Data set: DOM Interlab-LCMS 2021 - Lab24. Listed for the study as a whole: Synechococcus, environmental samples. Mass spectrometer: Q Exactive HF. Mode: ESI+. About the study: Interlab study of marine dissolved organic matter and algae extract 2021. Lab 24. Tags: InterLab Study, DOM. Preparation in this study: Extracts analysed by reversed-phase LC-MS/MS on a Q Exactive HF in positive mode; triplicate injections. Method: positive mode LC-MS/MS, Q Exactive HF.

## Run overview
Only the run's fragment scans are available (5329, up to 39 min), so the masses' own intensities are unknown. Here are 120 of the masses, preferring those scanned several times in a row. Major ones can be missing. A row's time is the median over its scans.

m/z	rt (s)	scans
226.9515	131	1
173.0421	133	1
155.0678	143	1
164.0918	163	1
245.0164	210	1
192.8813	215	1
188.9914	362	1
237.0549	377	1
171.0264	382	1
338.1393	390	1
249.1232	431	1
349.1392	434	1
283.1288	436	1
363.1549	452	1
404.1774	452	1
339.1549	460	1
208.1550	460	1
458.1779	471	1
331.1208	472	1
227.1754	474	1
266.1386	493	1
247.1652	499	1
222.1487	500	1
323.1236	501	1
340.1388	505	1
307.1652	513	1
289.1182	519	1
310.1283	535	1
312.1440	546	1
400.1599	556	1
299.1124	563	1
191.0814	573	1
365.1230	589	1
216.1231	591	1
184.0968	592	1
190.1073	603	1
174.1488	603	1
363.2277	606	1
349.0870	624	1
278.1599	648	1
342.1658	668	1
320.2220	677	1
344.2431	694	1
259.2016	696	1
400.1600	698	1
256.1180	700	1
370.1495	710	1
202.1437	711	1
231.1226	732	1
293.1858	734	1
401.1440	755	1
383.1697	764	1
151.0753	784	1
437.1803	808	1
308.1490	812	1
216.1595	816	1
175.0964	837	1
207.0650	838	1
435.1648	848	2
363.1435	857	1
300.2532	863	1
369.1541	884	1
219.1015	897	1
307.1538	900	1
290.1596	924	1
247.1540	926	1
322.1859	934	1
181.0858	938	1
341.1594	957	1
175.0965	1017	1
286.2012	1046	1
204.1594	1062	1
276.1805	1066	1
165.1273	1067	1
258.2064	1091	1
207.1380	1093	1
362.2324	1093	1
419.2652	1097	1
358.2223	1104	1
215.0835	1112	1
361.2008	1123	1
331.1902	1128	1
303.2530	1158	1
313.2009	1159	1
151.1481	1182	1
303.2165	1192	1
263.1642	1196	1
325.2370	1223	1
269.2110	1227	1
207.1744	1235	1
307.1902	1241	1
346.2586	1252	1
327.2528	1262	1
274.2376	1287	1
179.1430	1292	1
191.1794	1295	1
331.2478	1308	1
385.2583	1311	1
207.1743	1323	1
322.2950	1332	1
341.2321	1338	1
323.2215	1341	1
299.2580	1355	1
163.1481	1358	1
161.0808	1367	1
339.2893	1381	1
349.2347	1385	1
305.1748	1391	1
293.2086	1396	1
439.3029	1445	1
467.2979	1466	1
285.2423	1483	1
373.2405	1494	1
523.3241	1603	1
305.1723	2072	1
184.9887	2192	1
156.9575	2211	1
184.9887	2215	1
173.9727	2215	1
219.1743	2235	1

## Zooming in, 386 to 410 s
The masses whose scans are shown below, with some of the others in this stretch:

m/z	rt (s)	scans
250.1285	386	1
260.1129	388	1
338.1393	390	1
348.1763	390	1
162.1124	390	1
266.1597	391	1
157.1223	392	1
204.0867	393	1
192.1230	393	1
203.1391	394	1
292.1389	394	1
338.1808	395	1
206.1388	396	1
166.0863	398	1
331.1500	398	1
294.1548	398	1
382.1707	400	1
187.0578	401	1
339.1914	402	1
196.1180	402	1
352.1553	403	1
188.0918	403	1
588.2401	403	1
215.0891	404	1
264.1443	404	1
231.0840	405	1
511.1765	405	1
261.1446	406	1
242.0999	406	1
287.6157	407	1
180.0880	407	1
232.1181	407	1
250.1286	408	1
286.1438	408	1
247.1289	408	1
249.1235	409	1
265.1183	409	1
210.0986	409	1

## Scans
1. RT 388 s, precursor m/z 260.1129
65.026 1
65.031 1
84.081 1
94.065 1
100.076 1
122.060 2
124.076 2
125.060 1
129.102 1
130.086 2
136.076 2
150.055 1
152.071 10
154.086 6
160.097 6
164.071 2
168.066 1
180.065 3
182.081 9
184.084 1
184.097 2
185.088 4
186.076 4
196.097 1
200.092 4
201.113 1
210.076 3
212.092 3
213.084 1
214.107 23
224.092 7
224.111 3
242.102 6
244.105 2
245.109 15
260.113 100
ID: Likely formula C11H17NO6 ([M+H]+, ion C11H18NO6+).
Fragment ions: 260.113 = C11H18NO6+ (precursor); 242.102 = C11H16NO5+; 224.092 = C11H14NO4+; 214.107 = C10H16NO4+; 212.092 = C10H14NO4+; 210.076 = C10H12NO4+; 200.092 = C9H14NO4+; 196.097 = C10H14NO3+; 186.076 = C8H12NO4+; 184.097 = C9H14NO3+; 182.081 = C9H12NO3+; 180.065 = C9H10NO3+; 168.066 = C8H10NO3+; 164.071 = C9H10NO2+; 160.097 = C7H14NO3+; 154.086 = C8H12NO2+; 152.071 = C8H10NO2+; 150.055 = C8H8NO2+; 136.076 = C8H10NO+; 130.086 = C6H12NO2+; 125.060 = C7H9O2+; 124.076 = C7H10NO+; 122.060 = C7H8NO+; 100.076 = C5H10NO+; 94.065 = C6H8N+; 84.081 = C5H10N+

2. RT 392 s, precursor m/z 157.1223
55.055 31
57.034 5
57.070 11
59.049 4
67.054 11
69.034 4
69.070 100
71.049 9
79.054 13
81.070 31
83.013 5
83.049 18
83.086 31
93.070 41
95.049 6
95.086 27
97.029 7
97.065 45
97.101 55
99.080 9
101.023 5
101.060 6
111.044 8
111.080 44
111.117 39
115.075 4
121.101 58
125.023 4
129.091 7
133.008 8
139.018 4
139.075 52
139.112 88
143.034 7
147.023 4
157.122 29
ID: Likely formula C9H16O2 ([M+H]+, ion C9H17O2+).
Fragment ions: 157.122 = C9H17O2+ (precursor); 139.112 = C9H15O+; 129.091 = C7H13O2+; 121.101 = C9H13+; 111.117 = C8H15+; 111.080 = C7H11O+; 101.060 = C5H9O2+; 99.080 = C6H11O+; 97.101 = C7H13+; 97.065 = C6H9O+; 95.086 = C7H11+; 95.049 = C6H7O+; 93.070 = C7H9+; 83.086 = C6H11+; 83.049 = C5H7O+; 81.070 = C6H9+; 79.054 = C6H7+; 71.049 = C4H7O+; 69.070 = C5H9+; 69.034 = C4H5O+; 67.054 = C5H7+; 59.049 = C3H7O+; 57.070 = C4H9+; 57.034 = C3H5O+; 55.055 = C4H7+
Ranked candidates for C9H16O2 [M+H]+: Delta-nonalactone, CCCCC1CCCC(=O)O1 (10%); Allyl hexanoate, C=CCOC(=O)CCCCC (8%); Hept-trans-2-en-1-yl acetate, CCCCC=CCOC(C)=O (6%); 8-ethyloxocan-2-one, CCC1CCCCCC(=O)O1 (6%); -Nonanolactone, CCCCCC1CCC(=O)O1 (5%); none of these (65%)

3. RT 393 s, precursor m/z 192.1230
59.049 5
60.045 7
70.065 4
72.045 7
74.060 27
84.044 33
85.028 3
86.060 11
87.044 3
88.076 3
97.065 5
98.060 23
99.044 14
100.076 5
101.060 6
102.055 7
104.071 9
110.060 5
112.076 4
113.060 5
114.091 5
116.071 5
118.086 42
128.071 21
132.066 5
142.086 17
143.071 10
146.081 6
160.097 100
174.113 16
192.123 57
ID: The ion is C8H18NO4+.
Fragment ions: 192.123 = C8H18NO4+ (precursor); 174.113 = C8H16NO3+; 160.097 = C7H14NO3+; 146.081 = C6H12NO3+; 143.071 = C7H11O3+; 142.086 = C7H12NO2+; 132.066 = C5H10NO3+; 128.071 = C6H10NO2+; 118.086 = C5H12NO2+; 116.071 = C5H10NO2+; 114.091 = C6H12NO+; 113.060 = C6H9O2+; 110.060 = C6H8NO+; 104.071 = C4H10NO2+; 102.055 = C4H8NO2+; 101.060 = C5H9O2+; 100.076 = C5H10NO+; 99.044 = C5H7O2+; 98.060 = C5H8NO+; 97.065 = C6H9O+; 86.060 = C4H8NO+; 84.044 = C4H6NO+; 74.060 = C3H8NO+; 72.045 = C3H6NO+; 70.065 = C4H8N+; 60.045 = C2H6NO+; 59.049 = C3H7O+

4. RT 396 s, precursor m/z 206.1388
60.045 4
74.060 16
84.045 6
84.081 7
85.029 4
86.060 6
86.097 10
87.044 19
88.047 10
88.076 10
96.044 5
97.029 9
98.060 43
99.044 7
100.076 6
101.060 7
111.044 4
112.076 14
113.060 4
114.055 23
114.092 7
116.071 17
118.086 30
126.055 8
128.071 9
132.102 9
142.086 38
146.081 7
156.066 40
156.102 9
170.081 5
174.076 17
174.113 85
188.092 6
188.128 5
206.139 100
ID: Likely formula C9H19NO4 ([M+H]+, ion C9H20NO4+).
Fragment ions: 206.139 = C9H20NO4+ (precursor); 188.128 = C9H18NO3+; 174.113 = C8H16NO3+; 156.102 = C8H14NO2+; 146.081 = C6H12NO3+; 142.086 = C7H12NO2+; 132.102 = C6H14NO2+; 128.071 = C6H10NO2+; 126.055 = C6H8NO2+; 118.086 = C5H12NO2+; 116.071 = C5H10NO2+; 114.092 = C6H12NO+; 113.060 = C6H9O2+; 112.076 = C6H10NO+; 111.044 = C6H7O2+; 101.060 = C5H9O2+; 100.076 = C5H10NO+; 99.044 = C5H7O2+; 98.060 = C5H8NO+; 97.029 = C5H5O2+; 96.044 = C5H6NO+; 88.076 = C4H10NO+; 87.044 = C4H7O2+; 86.097 = C5H12N+; 86.060 = C4H8NO+; 85.029 = C4H5O2+; 84.081 = C5H10N+; 84.045 = C4H6NO+; 74.060 = C3H8NO+; 60.045 = C2H6NO+

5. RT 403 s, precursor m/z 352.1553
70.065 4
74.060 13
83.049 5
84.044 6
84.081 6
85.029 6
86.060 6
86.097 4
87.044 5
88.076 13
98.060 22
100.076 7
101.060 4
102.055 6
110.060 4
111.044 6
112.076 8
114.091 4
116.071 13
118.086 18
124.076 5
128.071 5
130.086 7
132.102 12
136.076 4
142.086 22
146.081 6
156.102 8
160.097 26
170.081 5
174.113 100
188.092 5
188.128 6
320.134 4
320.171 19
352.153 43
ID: Formula candidates: C21H22NO4+ 0.71. If right, neutral C21H21NO4, [M+H]+. If C21H22NO4+: peaks explained: 188.092 C8H14NO4+, 170.081 C8H12NO3+, 160.097 C7H14NO3+, 156.102 C8H14NO2+, 146.081 C6H12NO3+, 142.086 C7H12NO2+, 136.076 C8H10NO+, 132.102 C6H14NO2+, 130.086 C6H12NO2+, 128.071 C6H10NO2+, 124.076 C7H10NO+, 118.086 C5H12NO2+, 116.071 C5H10NO2+, 114.091 C6H12NO+, 112.076 C6H10NO+, 111.044 C6H7O2+, 110.060 C6H8NO+, 102.055 C4H8NO2+, 101.060 C5H9O2+, 100.076 C5H10NO+, 98.060 C5H8NO+, 88.076 C4H10NO+, 87.044 C4H7O2+, 86.097 C5H12N+, 86.060 C4H8NO+, 85.029 C4H5O2+, 84.081 C5H10N+, 84.044 C4H6NO+, 83.049 C5H7O+, 74.060 C3H8NO+, 70.065 C4H8N+.

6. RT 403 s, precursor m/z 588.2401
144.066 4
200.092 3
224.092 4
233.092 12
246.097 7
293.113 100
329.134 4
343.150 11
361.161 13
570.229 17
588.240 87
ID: Formula candidates: C25H38N3O13+ 0.33. Mass differences fit H2O to 570.229.

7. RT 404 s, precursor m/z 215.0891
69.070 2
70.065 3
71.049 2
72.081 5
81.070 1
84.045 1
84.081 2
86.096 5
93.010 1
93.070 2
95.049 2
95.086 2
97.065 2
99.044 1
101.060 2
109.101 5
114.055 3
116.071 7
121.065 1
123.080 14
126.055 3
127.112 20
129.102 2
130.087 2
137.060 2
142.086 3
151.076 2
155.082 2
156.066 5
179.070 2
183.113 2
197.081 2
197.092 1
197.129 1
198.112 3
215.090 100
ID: Low-mass fragments fit 156.066 C7H10NO3+, 155.082 C7H11N2O2+, 142.086 C7H12NO2+, 101.060 C5H9O2+, 84.081 C5H10N+, 84.045 C4H6NO+, 72.081 C4H10N+, 71.049 C4H7O+, 70.065 C4H8N+, 69.070 C5H9+.

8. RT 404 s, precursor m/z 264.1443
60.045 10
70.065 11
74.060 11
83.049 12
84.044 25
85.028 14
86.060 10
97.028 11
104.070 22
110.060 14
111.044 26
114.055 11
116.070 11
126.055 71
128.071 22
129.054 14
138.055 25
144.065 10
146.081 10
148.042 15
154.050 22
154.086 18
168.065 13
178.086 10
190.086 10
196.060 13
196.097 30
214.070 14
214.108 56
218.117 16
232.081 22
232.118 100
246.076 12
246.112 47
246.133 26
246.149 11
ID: Ion formula probably C11H22NO6+.
Fragment ions: 246.133 = C11H20NO5+; 232.118 = C10H18NO5+; 214.108 = C10H16NO4+; 196.097 = C10H14NO3+; 178.086 = C10H12NO2+; 168.065 = C8H10NO3+; 154.086 = C8H12NO2+; 146.081 = C6H12NO3+; 144.065 = C6H10NO3+; 138.055 = C7H8NO2+; 129.054 = C6H9O3+; 128.071 = C6H10NO2+; 126.055 = C6H8NO2+; 116.070 = C5H10NO2+; 114.055 = C5H8NO2+; 111.044 = C6H7O2+; 110.060 = C6H8NO+; 104.070 = C4H10NO2+; 97.028 = C5H5O2+; 86.060 = C4H8NO+; 85.028 = C4H5O2+; 84.044 = C4H6NO+; 83.049 = C5H7O+; 74.060 = C3H8NO+; 70.065 = C4H8N+; 60.045 = C2H6NO+

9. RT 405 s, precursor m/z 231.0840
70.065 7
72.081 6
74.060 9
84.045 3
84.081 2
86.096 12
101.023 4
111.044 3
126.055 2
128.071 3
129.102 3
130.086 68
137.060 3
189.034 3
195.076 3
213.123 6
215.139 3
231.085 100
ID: Low-mass fragments fit 84.045 C4H6NO+, 74.060 C3H8NO+, 72.081 C4H10N+, 70.065 C4H8N+.

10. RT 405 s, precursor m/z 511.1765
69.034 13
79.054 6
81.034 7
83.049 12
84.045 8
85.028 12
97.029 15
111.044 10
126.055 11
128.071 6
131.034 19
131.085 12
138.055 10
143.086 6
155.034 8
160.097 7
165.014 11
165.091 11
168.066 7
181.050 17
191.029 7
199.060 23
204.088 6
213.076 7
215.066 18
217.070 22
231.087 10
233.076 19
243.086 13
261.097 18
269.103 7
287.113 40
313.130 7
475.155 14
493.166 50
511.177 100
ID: Formula candidates: C19H31N2O14+ 0.86. If C19H31N2O14+: assigned ions: 493.166 C19H29N2O13+, 475.155 C19H27N2O12+, 287.113 C13H19O7+, 269.103 C13H17O6+, 261.097 C11H17O7+, 243.086 C11H15O6+, 233.076 C8H13N2O6+, 231.087 C10H15O6+, 217.070 C9H13O6+, 215.066 C8H11N2O5+, 213.076 C10H13O5+, 204.088 C8H14NO5+, 199.060 C9H11O5+, 191.029 C5H7N2O6+, 181.050 C9H9O4+, 168.066 C8H10NO3+, 165.091 C10H13O2+, 165.014 C3H5N2O6+, 160.097 C7H14NO3+, 155.034 C7H7O4+, 143.086 C11H11+, 138.055 C7H8NO2+, 131.085 C10H11+, 131.034 C5H7O4+, 128.071 C6H10NO2+, 126.055 C6H8NO2+, 111.044 C6H7O2+, 97.029 C5H5O2+, 85.028 C4H5O2+, 84.045 C4H6NO+, 83.049 C5H7O+, 81.034 C5H5O+, 79.054 C6H7+, 69.034 C4H5O+. Mass differences fit H2O to 493.166, 2 H2O to 475.155.

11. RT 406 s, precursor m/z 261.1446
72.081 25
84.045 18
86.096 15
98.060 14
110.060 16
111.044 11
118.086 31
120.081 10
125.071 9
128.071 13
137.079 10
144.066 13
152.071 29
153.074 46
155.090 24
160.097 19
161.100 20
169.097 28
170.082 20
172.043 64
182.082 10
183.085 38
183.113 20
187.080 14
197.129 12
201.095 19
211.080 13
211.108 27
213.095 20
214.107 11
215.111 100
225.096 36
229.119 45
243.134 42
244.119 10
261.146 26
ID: Ion formula probably C11H21N2O5+. This ion alone may not settle the call.
Fragment ions: 261.146 = C11H21N2O5+ (precursor); 244.119 = C11H18NO5+; 243.134 = C11H19N2O4+; 229.119 = C10H17N2O4+; 214.107 = C10H16NO4+; 211.108 = C10H15N2O3+; 197.129 = C10H17N2O2+; 183.113 = C9H15N2O2+; 182.082 = C9H12NO3+; 170.082 = C8H12NO3+; 169.097 = C8H13N2O2+; 160.097 = C7H14NO3+; 152.071 = C8H10NO2+; 144.066 = C6H10NO3+; 128.071 = C6H10NO2+; 125.071 = C6H9N2O+; 120.081 = C8H10N+; 118.086 = C5H12NO2+; 111.044 = C6H7O2+; 110.060 = C6H8NO+; 98.060 = C5H8NO+; 86.096 = C5H12N+; 84.045 = C4H6NO+; 72.081 = C4H10N+

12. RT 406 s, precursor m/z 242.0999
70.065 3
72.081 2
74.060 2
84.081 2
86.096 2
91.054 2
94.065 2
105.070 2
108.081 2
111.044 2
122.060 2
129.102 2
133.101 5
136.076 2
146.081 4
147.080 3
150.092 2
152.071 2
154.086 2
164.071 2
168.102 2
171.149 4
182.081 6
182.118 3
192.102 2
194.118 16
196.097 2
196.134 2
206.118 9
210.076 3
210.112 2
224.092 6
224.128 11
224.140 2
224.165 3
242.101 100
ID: The ion is C9H17NNaO5+. This ion alone may not settle the call.

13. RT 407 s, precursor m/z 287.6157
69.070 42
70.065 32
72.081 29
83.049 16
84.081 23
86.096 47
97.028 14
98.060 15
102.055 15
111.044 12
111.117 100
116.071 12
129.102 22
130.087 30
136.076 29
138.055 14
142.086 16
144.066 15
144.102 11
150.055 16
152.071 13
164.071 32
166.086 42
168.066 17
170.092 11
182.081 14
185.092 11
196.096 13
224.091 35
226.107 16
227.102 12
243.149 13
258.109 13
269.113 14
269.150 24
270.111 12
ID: Low-mass fragments fit 86.096 C5H12N+, 84.081 C5H10N+, 83.049 C5H7O+, 72.081 C4H10N+, 70.065 C4H8N+, 69.070 C5H9+. Commonly read as 86.096 (leucine or isoleucine immonium), 84.081 (lysine or pipecolate immonium), 70.065 (proline immonium), though other structures fit.

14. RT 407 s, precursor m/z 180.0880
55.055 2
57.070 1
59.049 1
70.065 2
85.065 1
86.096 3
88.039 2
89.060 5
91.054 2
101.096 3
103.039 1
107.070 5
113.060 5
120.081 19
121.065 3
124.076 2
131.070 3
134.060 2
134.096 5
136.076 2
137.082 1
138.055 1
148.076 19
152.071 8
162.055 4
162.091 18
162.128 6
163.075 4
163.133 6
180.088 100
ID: Ion formula probably C7H10N5O+. The call may need more than this one scan.

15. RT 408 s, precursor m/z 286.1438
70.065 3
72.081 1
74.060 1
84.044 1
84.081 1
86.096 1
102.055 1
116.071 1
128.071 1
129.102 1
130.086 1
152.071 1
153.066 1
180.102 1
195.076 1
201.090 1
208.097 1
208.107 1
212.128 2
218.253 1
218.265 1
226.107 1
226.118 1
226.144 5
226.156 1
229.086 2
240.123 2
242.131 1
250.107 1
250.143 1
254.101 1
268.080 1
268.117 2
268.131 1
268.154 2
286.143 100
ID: Likely formula C17H19NO3 ([M+H]+, ion C17H20NO3+).

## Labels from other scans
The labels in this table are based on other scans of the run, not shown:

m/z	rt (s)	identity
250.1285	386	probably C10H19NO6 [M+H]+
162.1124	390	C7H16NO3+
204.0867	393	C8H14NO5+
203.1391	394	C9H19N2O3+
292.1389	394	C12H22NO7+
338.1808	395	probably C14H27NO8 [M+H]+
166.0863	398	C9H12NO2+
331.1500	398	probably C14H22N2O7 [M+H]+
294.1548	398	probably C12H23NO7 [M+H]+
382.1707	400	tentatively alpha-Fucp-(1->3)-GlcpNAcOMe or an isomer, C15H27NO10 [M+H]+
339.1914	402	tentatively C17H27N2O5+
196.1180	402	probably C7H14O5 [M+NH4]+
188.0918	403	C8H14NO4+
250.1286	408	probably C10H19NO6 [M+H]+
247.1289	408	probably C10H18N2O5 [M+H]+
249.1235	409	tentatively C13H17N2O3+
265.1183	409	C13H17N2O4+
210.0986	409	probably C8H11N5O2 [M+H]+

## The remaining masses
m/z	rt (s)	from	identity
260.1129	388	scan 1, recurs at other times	probably C11H17NO6 [M+H]+ (perhaps background, or a peak's tail)
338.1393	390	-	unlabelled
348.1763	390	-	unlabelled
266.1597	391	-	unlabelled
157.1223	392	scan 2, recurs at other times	probably C9H16O2 [M+H]+ (perhaps background, or a peak's tail)
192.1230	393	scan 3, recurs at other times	C8H18NO4+ (perhaps background, or a peak's tail)
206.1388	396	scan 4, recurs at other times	probably C9H19NO4 [M+H]+ (perhaps background, or a peak's tail)
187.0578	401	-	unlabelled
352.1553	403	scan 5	unlabelled
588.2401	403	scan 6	unlabelled
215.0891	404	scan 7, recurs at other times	unlabelled (perhaps background, or a peak's tail)
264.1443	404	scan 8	tentatively C11H22NO6+
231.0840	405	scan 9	unlabelled
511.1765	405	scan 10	unlabelled
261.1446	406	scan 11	tentatively C11H21N2O5+
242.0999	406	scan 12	probably C9H17NNaO5+
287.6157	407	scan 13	unlabelled
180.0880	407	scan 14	tentatively C7H10N5O+
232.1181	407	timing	probably [M+H-H2O]+ of the molecule that gives 250.1286 (C10H19NO6)
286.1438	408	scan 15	probably C17H19NO3 [M+H]+

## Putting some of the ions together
- At 408 s, 2 masses probably come from one molecule, C10H19NO6: 250.1286 [M+H]+ and 232.1181 [M+H-H2O]+.